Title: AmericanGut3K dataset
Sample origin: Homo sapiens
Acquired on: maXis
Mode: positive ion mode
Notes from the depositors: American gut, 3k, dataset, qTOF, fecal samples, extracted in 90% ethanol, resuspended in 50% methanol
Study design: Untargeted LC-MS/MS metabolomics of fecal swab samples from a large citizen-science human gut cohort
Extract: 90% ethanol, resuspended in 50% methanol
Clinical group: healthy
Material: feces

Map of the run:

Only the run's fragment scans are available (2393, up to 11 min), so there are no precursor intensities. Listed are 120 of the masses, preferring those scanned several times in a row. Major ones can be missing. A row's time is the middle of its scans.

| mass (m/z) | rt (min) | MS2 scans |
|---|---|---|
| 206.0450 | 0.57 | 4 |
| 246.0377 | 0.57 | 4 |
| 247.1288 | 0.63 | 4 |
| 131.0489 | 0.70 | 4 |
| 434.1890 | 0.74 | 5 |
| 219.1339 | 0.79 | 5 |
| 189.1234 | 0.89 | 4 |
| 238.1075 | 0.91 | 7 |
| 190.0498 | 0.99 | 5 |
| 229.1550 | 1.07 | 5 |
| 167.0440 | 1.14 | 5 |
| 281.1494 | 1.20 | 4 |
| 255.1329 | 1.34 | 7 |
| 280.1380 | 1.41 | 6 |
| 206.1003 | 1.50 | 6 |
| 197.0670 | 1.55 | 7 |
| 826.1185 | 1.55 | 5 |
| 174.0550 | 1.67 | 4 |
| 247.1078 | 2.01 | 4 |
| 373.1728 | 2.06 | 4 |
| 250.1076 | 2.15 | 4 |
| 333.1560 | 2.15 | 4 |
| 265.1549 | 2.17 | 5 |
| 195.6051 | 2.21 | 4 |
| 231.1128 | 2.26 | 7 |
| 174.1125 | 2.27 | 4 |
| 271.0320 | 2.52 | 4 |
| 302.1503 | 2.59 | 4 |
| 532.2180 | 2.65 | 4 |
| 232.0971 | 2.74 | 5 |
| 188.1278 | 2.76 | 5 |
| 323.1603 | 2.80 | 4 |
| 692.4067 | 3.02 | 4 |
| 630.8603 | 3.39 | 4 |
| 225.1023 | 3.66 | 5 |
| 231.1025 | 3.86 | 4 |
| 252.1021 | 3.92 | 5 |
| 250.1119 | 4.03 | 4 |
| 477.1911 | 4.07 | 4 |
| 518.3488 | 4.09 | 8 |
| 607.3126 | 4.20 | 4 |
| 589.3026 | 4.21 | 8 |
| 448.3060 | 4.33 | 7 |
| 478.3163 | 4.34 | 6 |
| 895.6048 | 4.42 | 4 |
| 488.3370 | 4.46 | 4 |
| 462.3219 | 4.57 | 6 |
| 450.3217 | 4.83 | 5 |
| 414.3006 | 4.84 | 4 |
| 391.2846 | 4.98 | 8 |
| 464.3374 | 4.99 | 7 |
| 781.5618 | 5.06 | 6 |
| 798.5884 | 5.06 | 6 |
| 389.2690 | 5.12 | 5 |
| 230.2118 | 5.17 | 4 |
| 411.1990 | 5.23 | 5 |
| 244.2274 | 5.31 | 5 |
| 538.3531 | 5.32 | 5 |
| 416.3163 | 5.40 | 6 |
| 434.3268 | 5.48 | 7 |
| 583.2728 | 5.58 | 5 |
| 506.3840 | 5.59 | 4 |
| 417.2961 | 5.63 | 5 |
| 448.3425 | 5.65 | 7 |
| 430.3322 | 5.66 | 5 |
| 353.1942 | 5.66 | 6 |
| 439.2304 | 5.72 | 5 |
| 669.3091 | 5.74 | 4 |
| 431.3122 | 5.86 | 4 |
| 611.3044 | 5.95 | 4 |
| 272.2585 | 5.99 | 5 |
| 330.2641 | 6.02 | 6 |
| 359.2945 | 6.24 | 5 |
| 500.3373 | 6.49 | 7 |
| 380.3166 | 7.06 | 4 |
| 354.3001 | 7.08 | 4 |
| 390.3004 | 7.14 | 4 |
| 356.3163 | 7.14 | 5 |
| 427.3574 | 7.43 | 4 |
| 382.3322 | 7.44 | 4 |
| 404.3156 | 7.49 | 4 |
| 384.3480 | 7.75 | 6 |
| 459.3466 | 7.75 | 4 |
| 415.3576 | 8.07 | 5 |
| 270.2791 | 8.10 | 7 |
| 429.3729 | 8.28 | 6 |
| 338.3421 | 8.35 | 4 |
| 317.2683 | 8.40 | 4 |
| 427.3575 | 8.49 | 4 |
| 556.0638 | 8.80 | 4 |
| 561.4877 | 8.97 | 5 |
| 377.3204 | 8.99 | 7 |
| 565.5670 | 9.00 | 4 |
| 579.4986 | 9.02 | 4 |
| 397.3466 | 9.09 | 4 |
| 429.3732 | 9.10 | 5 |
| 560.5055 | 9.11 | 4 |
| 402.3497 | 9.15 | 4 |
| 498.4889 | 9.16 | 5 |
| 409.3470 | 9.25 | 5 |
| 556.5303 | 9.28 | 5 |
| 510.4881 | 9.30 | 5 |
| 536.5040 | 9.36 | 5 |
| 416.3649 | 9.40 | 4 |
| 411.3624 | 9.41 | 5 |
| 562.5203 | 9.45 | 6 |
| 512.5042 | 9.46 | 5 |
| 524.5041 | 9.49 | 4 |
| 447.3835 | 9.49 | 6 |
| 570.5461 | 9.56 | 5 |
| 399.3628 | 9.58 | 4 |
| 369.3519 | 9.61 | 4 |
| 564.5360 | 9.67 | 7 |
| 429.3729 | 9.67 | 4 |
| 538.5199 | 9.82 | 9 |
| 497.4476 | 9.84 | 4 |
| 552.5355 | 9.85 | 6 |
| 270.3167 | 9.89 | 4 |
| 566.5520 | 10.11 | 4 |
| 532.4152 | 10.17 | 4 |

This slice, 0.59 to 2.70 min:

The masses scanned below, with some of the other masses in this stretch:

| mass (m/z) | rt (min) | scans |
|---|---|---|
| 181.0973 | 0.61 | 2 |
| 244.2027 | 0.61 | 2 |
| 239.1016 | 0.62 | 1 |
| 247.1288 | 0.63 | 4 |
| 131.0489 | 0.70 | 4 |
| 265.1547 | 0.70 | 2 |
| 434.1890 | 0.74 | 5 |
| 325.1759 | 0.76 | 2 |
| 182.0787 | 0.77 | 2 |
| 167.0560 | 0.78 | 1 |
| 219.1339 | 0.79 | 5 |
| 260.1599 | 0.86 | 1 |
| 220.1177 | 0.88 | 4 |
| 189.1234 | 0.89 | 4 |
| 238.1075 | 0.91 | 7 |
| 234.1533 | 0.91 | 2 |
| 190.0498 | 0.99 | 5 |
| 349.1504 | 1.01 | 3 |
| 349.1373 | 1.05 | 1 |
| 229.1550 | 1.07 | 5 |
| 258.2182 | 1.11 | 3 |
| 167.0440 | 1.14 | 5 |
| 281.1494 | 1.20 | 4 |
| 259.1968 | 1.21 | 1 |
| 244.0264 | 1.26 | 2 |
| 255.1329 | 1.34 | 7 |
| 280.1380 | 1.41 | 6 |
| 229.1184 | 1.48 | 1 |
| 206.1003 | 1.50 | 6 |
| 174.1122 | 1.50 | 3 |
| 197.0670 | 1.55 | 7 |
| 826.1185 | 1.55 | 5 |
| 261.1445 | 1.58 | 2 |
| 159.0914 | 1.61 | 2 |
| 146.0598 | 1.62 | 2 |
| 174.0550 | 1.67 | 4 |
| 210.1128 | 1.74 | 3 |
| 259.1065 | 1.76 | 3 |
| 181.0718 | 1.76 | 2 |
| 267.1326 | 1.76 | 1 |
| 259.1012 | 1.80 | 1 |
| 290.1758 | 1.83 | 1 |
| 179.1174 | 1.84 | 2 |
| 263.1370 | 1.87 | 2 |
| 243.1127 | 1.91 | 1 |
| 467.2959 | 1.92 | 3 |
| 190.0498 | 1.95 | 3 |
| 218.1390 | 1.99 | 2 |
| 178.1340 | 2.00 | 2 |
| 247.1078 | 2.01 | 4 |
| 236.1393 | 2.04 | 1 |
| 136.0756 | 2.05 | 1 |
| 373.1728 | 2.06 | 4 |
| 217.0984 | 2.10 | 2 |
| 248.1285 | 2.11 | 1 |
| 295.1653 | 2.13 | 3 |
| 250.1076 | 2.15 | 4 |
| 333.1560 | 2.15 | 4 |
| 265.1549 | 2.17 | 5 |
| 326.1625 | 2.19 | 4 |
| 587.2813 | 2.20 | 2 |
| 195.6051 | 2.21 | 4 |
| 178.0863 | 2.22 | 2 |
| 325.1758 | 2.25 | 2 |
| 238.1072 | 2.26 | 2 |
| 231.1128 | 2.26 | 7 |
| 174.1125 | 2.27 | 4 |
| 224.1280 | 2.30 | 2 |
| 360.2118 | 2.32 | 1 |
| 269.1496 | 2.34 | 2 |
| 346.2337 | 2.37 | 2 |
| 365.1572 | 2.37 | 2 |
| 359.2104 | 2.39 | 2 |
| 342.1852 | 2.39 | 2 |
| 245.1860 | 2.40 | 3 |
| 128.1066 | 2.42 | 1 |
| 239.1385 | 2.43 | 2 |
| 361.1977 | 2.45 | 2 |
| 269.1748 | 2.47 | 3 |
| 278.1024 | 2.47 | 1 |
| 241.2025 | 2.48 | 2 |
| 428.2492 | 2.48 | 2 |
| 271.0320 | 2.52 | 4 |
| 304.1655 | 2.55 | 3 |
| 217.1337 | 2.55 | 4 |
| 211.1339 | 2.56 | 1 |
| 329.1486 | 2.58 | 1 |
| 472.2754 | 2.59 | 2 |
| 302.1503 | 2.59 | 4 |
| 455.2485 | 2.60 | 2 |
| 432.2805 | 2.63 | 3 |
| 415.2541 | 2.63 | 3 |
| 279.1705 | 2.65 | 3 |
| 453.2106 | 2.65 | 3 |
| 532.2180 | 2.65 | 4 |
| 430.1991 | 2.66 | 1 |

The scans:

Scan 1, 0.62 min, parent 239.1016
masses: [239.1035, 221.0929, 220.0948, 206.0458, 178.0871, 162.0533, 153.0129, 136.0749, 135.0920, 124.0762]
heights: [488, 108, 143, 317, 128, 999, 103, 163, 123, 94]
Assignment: Formula: undetermined. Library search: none.

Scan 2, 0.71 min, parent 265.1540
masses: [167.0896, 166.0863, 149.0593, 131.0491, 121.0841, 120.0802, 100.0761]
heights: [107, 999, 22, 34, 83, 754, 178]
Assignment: [M+H]+ of C14H20N2O3; a weak lead is 2-(5-aminopentanoylamino)-3-phenylpropanoic acid, NCCCCC(=O)NC(Cc1ccccc1)C(=O)O or something close to it. Likely class: Carboxylic acids and derivatives.
Assigned peaks: 100.0761 C5H10NO+; 120.0802 C8H10N+; 166.0863 C9H12NO2+ (C5H9NO lost)
Possible structures for C14H20N2O3 [M+H]+ (probability): 2-(5-aminopentanoylamino)-3-phenylpropanoic acid, NCCCCC(=O)NC(Cc1ccccc1)C(=O)O 24%; 2-(4-aminopentanoylamino)-3-phenylpropanoic acid, CC(N)CCC(=O)NC(Cc1ccccc1)C(=O)O 11%; 2-[(4-amino-2-methylbutanoyl)amino]-3-phenylpropanoic acid, CC(CCN)C(=O)NC(Cc1ccccc1)C(=O)O 4%; not listed 61%

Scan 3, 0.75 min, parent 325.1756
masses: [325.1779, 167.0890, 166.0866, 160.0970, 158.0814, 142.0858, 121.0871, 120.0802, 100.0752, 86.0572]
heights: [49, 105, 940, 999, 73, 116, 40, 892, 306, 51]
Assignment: Low-mass fragments fit 160.0970 C7H14NO3+, 158.0814 C7H12NO3+, 142.0858 C7H12NO2+, 120.0802 C8H10N+, 100.0752 C5H10NO+. Formula: undetermined. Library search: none.

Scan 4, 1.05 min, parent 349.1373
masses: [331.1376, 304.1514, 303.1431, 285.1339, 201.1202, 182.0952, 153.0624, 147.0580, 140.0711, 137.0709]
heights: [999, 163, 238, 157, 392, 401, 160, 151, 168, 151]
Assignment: Low-mass fragments fit 137.0709 C7H9N2O+. Formula: undetermined. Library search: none.

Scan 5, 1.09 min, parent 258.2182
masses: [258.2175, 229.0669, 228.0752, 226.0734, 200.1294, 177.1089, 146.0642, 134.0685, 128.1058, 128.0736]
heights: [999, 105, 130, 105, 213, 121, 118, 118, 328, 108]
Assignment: Formula: undetermined. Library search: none.

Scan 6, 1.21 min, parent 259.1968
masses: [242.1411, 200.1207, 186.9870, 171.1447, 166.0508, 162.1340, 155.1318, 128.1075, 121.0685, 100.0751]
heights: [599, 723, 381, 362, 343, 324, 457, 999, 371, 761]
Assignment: Formula: undetermined. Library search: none.

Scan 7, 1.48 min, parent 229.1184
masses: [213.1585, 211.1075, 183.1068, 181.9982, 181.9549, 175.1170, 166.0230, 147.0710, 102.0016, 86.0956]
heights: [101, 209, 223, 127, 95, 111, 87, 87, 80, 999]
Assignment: Ion formula probably C10H17N2O4+.
Assigned peaks: 86.0956 C5H12N+; 211.1075 C10H15N2O3+ (H2O lost)

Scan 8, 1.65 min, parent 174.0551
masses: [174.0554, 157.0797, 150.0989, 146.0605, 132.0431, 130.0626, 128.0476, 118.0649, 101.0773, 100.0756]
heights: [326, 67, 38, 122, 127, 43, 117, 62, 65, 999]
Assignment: Ion formula probably C10H8NO2+. Some main peaks are unassigned, so the spectrum may be mixed.

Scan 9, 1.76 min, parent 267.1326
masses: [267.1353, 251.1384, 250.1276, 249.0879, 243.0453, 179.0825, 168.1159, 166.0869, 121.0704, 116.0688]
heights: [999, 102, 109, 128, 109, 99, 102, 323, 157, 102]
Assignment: Formula: undetermined. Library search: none.

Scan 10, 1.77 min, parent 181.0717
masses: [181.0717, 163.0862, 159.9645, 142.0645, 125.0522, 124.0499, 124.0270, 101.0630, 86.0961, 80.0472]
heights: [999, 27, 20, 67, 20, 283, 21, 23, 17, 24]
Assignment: Likely formula C7H8N4O2 ([M+H]+, ion C7H9N4O2+).
Assigned peaks: 124.0499 C5H6N3O+ (C2H3NO lost); 181.0717 C7H9N4O2+ (precursor)
Possible structures for C7H8N4O2 [M+H]+ (probability): Theophylline, Cn1c(=O)c2[nH]cnc2n(C)c1=O 33%; Cn1c2ncnc-2c(O)n(C)c1=O 7%; Paraxanthine, Cn1c(O)nc2ncn(C)c2c1=O 5%; not listed 55%

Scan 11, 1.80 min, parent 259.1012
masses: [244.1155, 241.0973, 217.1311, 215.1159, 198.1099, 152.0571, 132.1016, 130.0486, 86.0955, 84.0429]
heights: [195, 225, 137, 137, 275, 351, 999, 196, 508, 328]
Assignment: Formula: undetermined. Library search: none.

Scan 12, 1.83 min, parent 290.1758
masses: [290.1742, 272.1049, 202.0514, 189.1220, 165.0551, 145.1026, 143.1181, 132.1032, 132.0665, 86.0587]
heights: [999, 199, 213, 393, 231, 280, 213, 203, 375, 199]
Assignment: Low-mass fragments fit 143.1181 C7H15N2O+. Formula: undetermined. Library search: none.

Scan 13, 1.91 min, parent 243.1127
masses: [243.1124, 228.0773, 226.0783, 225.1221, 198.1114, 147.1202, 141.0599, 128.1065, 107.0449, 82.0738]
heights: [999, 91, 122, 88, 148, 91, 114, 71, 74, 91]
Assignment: Ion formula probably C14H15N2O2+. This scan alone may not settle the call.

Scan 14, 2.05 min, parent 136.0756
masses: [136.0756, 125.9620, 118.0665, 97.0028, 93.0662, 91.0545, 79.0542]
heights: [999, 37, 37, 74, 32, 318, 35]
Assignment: The ion is C8H10NO+.
Assigned peaks: 79.0542 C6H7+ (C2H3NO lost); 91.0545 C7H7+ (CH3NO lost); 136.0756 C8H10NO+ (precursor)

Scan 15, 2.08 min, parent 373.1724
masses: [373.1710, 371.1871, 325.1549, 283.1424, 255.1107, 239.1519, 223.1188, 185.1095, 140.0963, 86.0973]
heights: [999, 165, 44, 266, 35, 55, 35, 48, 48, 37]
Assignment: Formula: undetermined. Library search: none.

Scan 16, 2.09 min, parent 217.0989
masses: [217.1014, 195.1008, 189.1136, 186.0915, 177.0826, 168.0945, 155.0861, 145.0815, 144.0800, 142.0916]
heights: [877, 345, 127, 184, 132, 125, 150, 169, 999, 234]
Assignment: Formula: undetermined. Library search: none.

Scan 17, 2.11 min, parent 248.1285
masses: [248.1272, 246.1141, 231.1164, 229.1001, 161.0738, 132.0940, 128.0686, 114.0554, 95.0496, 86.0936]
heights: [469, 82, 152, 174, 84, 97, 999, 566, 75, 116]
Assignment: Ion formula probably C14H18NO3+. This scan alone may not settle the call.

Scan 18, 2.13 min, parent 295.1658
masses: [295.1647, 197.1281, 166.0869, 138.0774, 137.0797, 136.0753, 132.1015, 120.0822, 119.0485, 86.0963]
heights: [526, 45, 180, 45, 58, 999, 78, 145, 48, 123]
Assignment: [M+H]+ of C15H22N2O4; a weak lead is H-Tyr-Ile-OH, CCC(C)C(NC(=O)C(N)Cc1ccc(O)cc1)C(=O)O or something close to it. Likely class: Carboxylic acids and derivatives. This scan alone may not settle the call.
Assigned peaks: 86.0963 C5H12N+; 119.0485 C8H7O+; 132.1015 C6H14NO2+; 136.0753 C8H10NO+; 197.1281 C10H17N2O2+ (C5H6O2 lost); 295.1647 C15H23N2O4+ (precursor)

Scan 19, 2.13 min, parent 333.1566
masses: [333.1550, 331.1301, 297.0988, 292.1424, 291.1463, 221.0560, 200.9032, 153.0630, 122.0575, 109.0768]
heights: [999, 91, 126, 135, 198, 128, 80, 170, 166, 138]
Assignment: Losses from the precursor: C2H2O to 291.1463. Formula: undetermined. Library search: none.

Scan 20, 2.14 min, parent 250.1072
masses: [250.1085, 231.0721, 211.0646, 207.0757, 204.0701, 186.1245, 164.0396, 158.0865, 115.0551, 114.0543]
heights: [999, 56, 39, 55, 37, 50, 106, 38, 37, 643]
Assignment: Low-mass fragments fit 114.0543 C5H8NO2+. Candidate ion formulas, none certain: C13H16NO4+ 0.11. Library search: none.

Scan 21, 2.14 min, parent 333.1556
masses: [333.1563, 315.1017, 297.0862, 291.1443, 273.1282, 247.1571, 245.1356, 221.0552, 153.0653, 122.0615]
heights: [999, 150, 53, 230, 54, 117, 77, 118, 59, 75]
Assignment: Losses from the precursor: C2H2O to 291.1443. Low-mass fragments fit 153.0653 C7H9N2O2+. Formula: undetermined. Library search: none.

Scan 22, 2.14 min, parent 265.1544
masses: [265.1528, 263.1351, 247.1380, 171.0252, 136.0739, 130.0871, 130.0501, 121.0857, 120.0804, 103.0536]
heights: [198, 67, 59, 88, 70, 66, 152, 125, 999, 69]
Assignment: Likely formula C14H20N2O3 ([M+H]+, ion C14H21N2O3+).
Assigned peaks: 103.0536 C8H7+; 120.0804 C8H10N+; 130.0501 C5H8NO3+; 265.1528 C14H21N2O3+ (precursor)

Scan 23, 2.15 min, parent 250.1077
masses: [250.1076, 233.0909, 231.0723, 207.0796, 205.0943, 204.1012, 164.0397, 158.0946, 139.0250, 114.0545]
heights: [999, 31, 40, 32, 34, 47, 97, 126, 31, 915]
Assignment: Ion formula probably C13H16NO4+.
Assigned peaks: 114.0545 C5H8NO2+; 204.1012 C12H14NO2+ (CH2O2 lost); 250.1076 C13H16NO4+ (precursor)

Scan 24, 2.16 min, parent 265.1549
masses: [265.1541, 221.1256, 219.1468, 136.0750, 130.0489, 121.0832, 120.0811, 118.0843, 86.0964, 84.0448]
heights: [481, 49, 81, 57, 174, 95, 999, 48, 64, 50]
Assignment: Likely formula C14H20N2O3 ([M+H]+, ion C14H21N2O3+). Likely class: Carboxylic acids and derivatives.
Assigned peaks: 84.0448 C4H6NO+; 86.0964 C5H12N+; 120.0811 C8H10N+; 130.0489 C5H8NO3+; 136.0750 C8H10NO+; 265.1541 C14H21N2O3+ (precursor)

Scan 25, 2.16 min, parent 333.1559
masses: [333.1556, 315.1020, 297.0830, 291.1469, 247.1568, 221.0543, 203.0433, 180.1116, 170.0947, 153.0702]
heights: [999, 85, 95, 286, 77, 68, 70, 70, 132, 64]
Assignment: Formula: undetermined. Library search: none.

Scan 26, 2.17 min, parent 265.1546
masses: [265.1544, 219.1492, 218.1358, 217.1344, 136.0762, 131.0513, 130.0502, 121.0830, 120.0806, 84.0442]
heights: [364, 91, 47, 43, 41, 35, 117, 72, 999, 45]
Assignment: [M+H]+ of C14H20N2O3; a weak lead is Phenylalanylvaline, CC(C)C(NC(=O)C(N)Cc1ccccc1)C(=O)O or something close to it. This scan alone may not settle the call.
Assigned peaks: 84.0442 C4H6NO+; 120.0806 C8H10N+; 130.0502 C5H8NO3+; 136.0762 C8H10NO+; 219.1492 C13H19N2O+ (CH2O2 lost); 265.1544 C14H21N2O3+ (precursor)
Possible structures for C14H20N2O3 [M+H]+ (probability): Phenylalanylvaline, CC(C)C(NC(=O)C(N)Cc1ccccc1)C(=O)O 31%; not listed 69%

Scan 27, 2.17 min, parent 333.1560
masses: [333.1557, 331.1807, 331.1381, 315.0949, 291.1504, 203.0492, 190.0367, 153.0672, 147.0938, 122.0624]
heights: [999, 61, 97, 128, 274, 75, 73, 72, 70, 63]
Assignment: Formula: undetermined. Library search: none.

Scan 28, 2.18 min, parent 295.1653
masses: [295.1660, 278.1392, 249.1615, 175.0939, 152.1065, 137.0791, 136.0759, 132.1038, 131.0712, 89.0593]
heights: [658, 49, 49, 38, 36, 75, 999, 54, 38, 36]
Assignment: Likely H-Tyr-Leu-OH, CC(C)CC(NC(=O)C(N)Cc1ccc(O)cc1)C(=O)O or a close isomer (C15H22N2O4, [M+H]+).
Assigned peaks: 136.0759 C8H10NO+; 295.1660 C15H23N2O4+ (precursor)
Possible structures for C15H22N2O4 [M+H]+ (probability): H-Tyr-Leu-OH, CC(C)CC(NC(=O)C(N)Cc1ccc(O)cc1)C(=O)O 38%; H-Tyr-Ile-OH, CCC(C)C(NC(=O)C(N)Cc1ccc(O)cc1)C(=O)O 9%; not listed 53%

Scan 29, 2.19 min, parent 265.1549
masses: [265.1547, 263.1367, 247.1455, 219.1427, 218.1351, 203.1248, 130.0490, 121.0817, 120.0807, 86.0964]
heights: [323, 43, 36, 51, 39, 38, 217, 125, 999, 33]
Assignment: [M+H]+ of C14H20N2O3; a weak lead is Phenylalanylvaline, CC(C)C(NC(=O)C(N)Cc1ccccc1)C(=O)O or something close to it.
Assigned peaks: 120.0807 C8H10N+; 130.0490 C5H8NO3+; 265.1547 C14H21N2O3+ (precursor)
Possible structures for C14H20N2O3 [M+H]+ (probability): Phenylalanylvaline, CC(C)C(NC(=O)C(N)Cc1ccccc1)C(=O)O 34%; not listed 66%

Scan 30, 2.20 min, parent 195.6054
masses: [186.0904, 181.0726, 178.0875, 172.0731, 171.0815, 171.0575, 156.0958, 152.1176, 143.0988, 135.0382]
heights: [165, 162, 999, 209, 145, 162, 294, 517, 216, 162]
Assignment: Formula: undetermined. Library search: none.

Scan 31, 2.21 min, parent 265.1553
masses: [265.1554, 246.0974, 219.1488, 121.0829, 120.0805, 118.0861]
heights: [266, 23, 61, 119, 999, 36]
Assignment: [M+H]+ of C14H20N2O3; a weak lead is Phenylalanylvaline, CC(C)C(NC(=O)C(N)Cc1ccccc1)C(=O)O or something close to it. This scan alone may not settle the call.
Assigned peaks: 120.0805 C8H10N+; 219.1488 C13H19N2O+ (CH2O2 lost); 265.1554 C14H21N2O3+ (precursor)
Possible structures for C14H20N2O3 [M+H]+ (probability): Phenylalanylvaline, CC(C)C(NC(=O)C(N)Cc1ccccc1)C(=O)O 31%; not listed 69%

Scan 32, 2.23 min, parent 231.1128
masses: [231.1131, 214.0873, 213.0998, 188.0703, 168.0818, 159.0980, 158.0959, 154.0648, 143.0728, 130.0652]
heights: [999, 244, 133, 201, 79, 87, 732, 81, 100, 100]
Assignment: The ion is C13H15N2O2+. This scan alone may not settle the call.
Assigned peaks: 130.0652 C9H8N+; 143.0728 C10H9N+•; 154.0648 C11H8N+ (C2H7NO2 lost); 158.0959 C11H12N+ (C2H3NO2 lost); 188.0703 C11H10NO2+ (C2H5N lost); 231.1131 C13H15N2O2+ (precursor)
Possible structures for C13H14N2O2 [M+H]+ (probability): Tetrahydroharman-3-carboxylic acid, CC1NC(C(=O)O)Cc2c1[nH]c1ccccc21 13%; not listed 87%

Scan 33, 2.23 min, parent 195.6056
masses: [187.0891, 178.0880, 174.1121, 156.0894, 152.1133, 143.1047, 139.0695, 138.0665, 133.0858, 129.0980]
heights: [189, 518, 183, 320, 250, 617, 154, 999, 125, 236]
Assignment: Formula: undetermined. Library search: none.

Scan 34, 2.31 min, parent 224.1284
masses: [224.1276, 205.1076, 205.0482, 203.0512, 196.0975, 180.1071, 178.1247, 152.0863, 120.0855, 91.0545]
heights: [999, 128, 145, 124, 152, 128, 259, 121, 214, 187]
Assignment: Ion formula probably C12H18NO3+. This scan alone may not settle the call.

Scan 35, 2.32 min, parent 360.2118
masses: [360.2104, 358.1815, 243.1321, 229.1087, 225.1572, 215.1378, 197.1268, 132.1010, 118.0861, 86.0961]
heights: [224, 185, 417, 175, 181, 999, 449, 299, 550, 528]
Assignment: Likely formula C16H29N3O6 ([M+H]+, ion C16H30N3O6+).
Assigned peaks: 86.0961 C5H12N+; 118.0861 C5H12NO2+; 132.1010 C6H14NO2+; 215.1378 C10H19N2O3+; 229.1087 C14H15NO2+•; 360.2104 C16H30N3O6+ (precursor)
Possible structures for C16H29N3O6 [M+H]+ (probability): Glu-Leu-Val, CC(C)CC(NC(=O)C(N)CCC(=O)O)C(=O)NC(C(=O)O)C(C)C 7%; Glu-Ile-Val, CCC(C)C(NC(=O)C(N)CCC(=O)O)C(=O)NC(C(=O)O)C(C)C 6%; not listed 87%

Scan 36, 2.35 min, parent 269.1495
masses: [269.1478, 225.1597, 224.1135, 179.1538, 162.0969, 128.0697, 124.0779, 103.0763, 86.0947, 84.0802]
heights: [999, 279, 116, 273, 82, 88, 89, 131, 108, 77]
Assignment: Ion formula probably C13H21N2O4+.

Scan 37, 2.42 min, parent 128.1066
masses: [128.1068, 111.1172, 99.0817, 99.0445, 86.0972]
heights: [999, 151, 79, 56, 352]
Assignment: Ion formula probably C7H14NO+.
Assigned peaks: 86.0972 C5H12N+ (C2H2O lost); 128.1068 C7H14NO+ (precursor)
Possible structures for C7H13NO [M+H]+ (probability): 1-acetylpiperidine, CC(=O)N1CCCCC1 26%; not listed 74%

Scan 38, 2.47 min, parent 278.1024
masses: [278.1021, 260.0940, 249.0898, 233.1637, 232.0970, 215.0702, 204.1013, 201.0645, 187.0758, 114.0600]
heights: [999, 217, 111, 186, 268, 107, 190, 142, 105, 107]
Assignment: The ion is C14H16NO5+.

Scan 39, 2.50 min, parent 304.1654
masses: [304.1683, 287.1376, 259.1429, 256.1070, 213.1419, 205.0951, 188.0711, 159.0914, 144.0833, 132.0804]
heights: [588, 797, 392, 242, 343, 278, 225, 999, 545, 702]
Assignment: Losses from the precursor: NH3 to 287.1376, CH3NO to 259.1429. Candidate ion formulas, none certain: C16H22N3O3+ 0.95. If right, neutral C16H21N3O3, [M+H]+. If C16H22N3O3+: peaks explained: 287.1376 C16H19N2O3+, 259.1429 C15H19N2O2+, 256.1070 C14H14N3O2+, 188.0711 C11H10NO2+, 159.0914 C10H11N2+, 132.0804 C9H10N+. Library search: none.

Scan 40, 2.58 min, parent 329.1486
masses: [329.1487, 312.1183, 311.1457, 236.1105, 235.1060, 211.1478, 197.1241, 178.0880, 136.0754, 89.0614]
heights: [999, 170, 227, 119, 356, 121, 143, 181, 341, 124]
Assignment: Ion formula probably C18H21N2O4+. This scan alone may not settle the call.

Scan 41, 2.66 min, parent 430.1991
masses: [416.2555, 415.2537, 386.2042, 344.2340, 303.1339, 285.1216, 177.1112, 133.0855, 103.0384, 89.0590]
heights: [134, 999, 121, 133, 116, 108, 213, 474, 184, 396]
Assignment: Low-mass fragments fit 133.0855 C6H13O3+, 103.0384 C4H7O3+, 89.0590 C4H9O2+. Formula: undetermined. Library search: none.

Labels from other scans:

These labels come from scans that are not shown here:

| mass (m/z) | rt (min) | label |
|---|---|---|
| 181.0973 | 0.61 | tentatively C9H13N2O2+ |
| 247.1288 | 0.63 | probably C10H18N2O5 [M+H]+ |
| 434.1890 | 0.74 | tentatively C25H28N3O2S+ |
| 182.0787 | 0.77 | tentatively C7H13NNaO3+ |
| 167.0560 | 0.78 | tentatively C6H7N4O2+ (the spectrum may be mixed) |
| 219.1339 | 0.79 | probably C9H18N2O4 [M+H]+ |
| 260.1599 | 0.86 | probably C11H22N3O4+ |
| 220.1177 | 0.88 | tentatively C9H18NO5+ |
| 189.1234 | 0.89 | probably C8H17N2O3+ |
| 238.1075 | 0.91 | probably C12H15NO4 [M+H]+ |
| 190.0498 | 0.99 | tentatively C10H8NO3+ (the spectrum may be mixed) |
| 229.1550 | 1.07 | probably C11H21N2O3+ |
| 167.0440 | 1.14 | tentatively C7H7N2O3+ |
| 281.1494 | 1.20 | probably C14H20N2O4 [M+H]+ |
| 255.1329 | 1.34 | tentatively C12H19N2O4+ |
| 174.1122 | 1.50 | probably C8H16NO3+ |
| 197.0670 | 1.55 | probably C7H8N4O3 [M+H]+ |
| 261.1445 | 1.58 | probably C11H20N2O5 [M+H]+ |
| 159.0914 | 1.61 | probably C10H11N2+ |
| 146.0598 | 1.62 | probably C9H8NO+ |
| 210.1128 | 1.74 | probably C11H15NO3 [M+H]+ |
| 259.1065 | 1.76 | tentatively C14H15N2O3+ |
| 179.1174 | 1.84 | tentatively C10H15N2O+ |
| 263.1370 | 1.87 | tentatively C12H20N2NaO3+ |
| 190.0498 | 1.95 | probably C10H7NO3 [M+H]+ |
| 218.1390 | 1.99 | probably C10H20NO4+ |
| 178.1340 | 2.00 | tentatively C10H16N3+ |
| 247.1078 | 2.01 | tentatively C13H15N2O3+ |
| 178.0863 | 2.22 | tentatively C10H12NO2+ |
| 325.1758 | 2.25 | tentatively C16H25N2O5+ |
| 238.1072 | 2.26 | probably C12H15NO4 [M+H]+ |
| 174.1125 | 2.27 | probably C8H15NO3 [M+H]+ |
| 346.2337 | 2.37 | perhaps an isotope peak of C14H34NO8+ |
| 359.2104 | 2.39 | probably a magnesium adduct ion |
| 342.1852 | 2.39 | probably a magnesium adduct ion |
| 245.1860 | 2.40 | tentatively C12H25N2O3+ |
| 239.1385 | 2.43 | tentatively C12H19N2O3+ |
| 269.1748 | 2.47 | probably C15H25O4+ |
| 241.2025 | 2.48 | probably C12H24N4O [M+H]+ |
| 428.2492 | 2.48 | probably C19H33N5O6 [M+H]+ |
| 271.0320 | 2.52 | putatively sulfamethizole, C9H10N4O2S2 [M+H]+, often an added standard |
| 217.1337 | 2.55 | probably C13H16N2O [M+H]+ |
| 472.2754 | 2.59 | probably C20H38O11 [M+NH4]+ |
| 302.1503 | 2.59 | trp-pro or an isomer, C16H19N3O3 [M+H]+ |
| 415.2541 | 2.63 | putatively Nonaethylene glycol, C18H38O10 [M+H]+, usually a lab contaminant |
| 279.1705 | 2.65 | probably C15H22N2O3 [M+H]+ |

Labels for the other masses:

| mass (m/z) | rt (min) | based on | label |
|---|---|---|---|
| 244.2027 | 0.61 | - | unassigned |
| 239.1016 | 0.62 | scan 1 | unassigned |
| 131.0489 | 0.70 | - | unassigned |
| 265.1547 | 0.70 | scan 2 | tentatively 2-(5-aminopentanoylamino)-3-phenylpropanoic acid or an isomer, C14H20N2O3 [M+H]+ |
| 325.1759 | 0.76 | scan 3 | unassigned |
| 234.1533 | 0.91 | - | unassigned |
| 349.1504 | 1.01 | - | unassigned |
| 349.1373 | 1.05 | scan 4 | unassigned |
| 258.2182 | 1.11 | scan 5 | unassigned |
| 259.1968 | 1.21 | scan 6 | unassigned |
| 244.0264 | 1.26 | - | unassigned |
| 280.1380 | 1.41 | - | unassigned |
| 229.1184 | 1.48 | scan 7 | tentatively C10H17N2O4+ |
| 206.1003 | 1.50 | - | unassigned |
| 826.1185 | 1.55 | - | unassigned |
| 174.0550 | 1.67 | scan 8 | tentatively C10H8NO2+ (the spectrum may be mixed) |
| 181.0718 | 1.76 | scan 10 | probably C7H8N4O2 [M+H]+ |
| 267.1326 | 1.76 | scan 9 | unassigned |
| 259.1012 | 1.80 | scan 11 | unassigned |
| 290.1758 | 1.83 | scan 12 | unassigned |
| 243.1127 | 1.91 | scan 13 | tentatively C14H15N2O2+ |
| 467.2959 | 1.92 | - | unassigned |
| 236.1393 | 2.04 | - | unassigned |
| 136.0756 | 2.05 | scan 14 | C8H10NO+ |
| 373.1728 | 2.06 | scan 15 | unassigned |
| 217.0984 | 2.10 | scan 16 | unassigned |
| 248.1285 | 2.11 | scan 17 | tentatively C14H18NO3+ |
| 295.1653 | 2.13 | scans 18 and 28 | likely H-Tyr-Leu-OH or an isomer, C15H22N2O4 [M+H]+ |
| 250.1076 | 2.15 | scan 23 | tentatively C13H16NO4+ |
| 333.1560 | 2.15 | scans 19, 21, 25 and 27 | unassigned |
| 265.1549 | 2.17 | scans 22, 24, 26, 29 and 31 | tentatively Phenylalanylvaline or an isomer, C14H20N2O3 [M+H]+ |
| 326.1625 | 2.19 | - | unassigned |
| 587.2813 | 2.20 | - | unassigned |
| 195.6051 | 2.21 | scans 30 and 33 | unassigned |
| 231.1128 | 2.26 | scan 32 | probably C13H15N2O2+ |
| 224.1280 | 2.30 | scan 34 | tentatively C12H18NO3+ |
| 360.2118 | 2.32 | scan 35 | probably C16H29N3O6 [M+H]+ |
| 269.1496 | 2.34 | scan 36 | tentatively C13H21N2O4+ |
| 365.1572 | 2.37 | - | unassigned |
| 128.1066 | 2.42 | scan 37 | tentatively C7H14NO+ |
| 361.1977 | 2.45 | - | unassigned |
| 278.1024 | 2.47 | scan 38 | probably C14H16NO5+ |
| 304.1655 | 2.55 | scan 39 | unassigned |
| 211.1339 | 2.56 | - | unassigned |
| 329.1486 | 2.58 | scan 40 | tentatively C18H21N2O4+ |
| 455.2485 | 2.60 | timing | probably [M+H]+ of the molecule that gives 472.2754 (C20H38O11) |
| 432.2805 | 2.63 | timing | probably [M+NH4]+ of the molecule that gives 415.2541 (putatively Nonaethylene glycol), usually a lab contaminant |
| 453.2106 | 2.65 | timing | probably [M+K]+ of the molecule that gives 415.2541 (putatively Nonaethylene glycol), usually a lab contaminant |
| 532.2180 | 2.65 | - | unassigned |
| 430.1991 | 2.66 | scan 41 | unassigned |

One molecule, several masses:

- At 2.59 min, 2 masses probably come from one molecule, C20H38O11: 472.2754 [M+NH4]+ and 455.2485 [M+H]+.
- At 2.63 min, 3 masses probably come from one molecule, putatively Nonaethylene glycol (C18H38O10), usually a lab contaminant: 415.2541 [M+H]+, 432.2805 [M+NH4]+ and 453.2106 [M+K]+.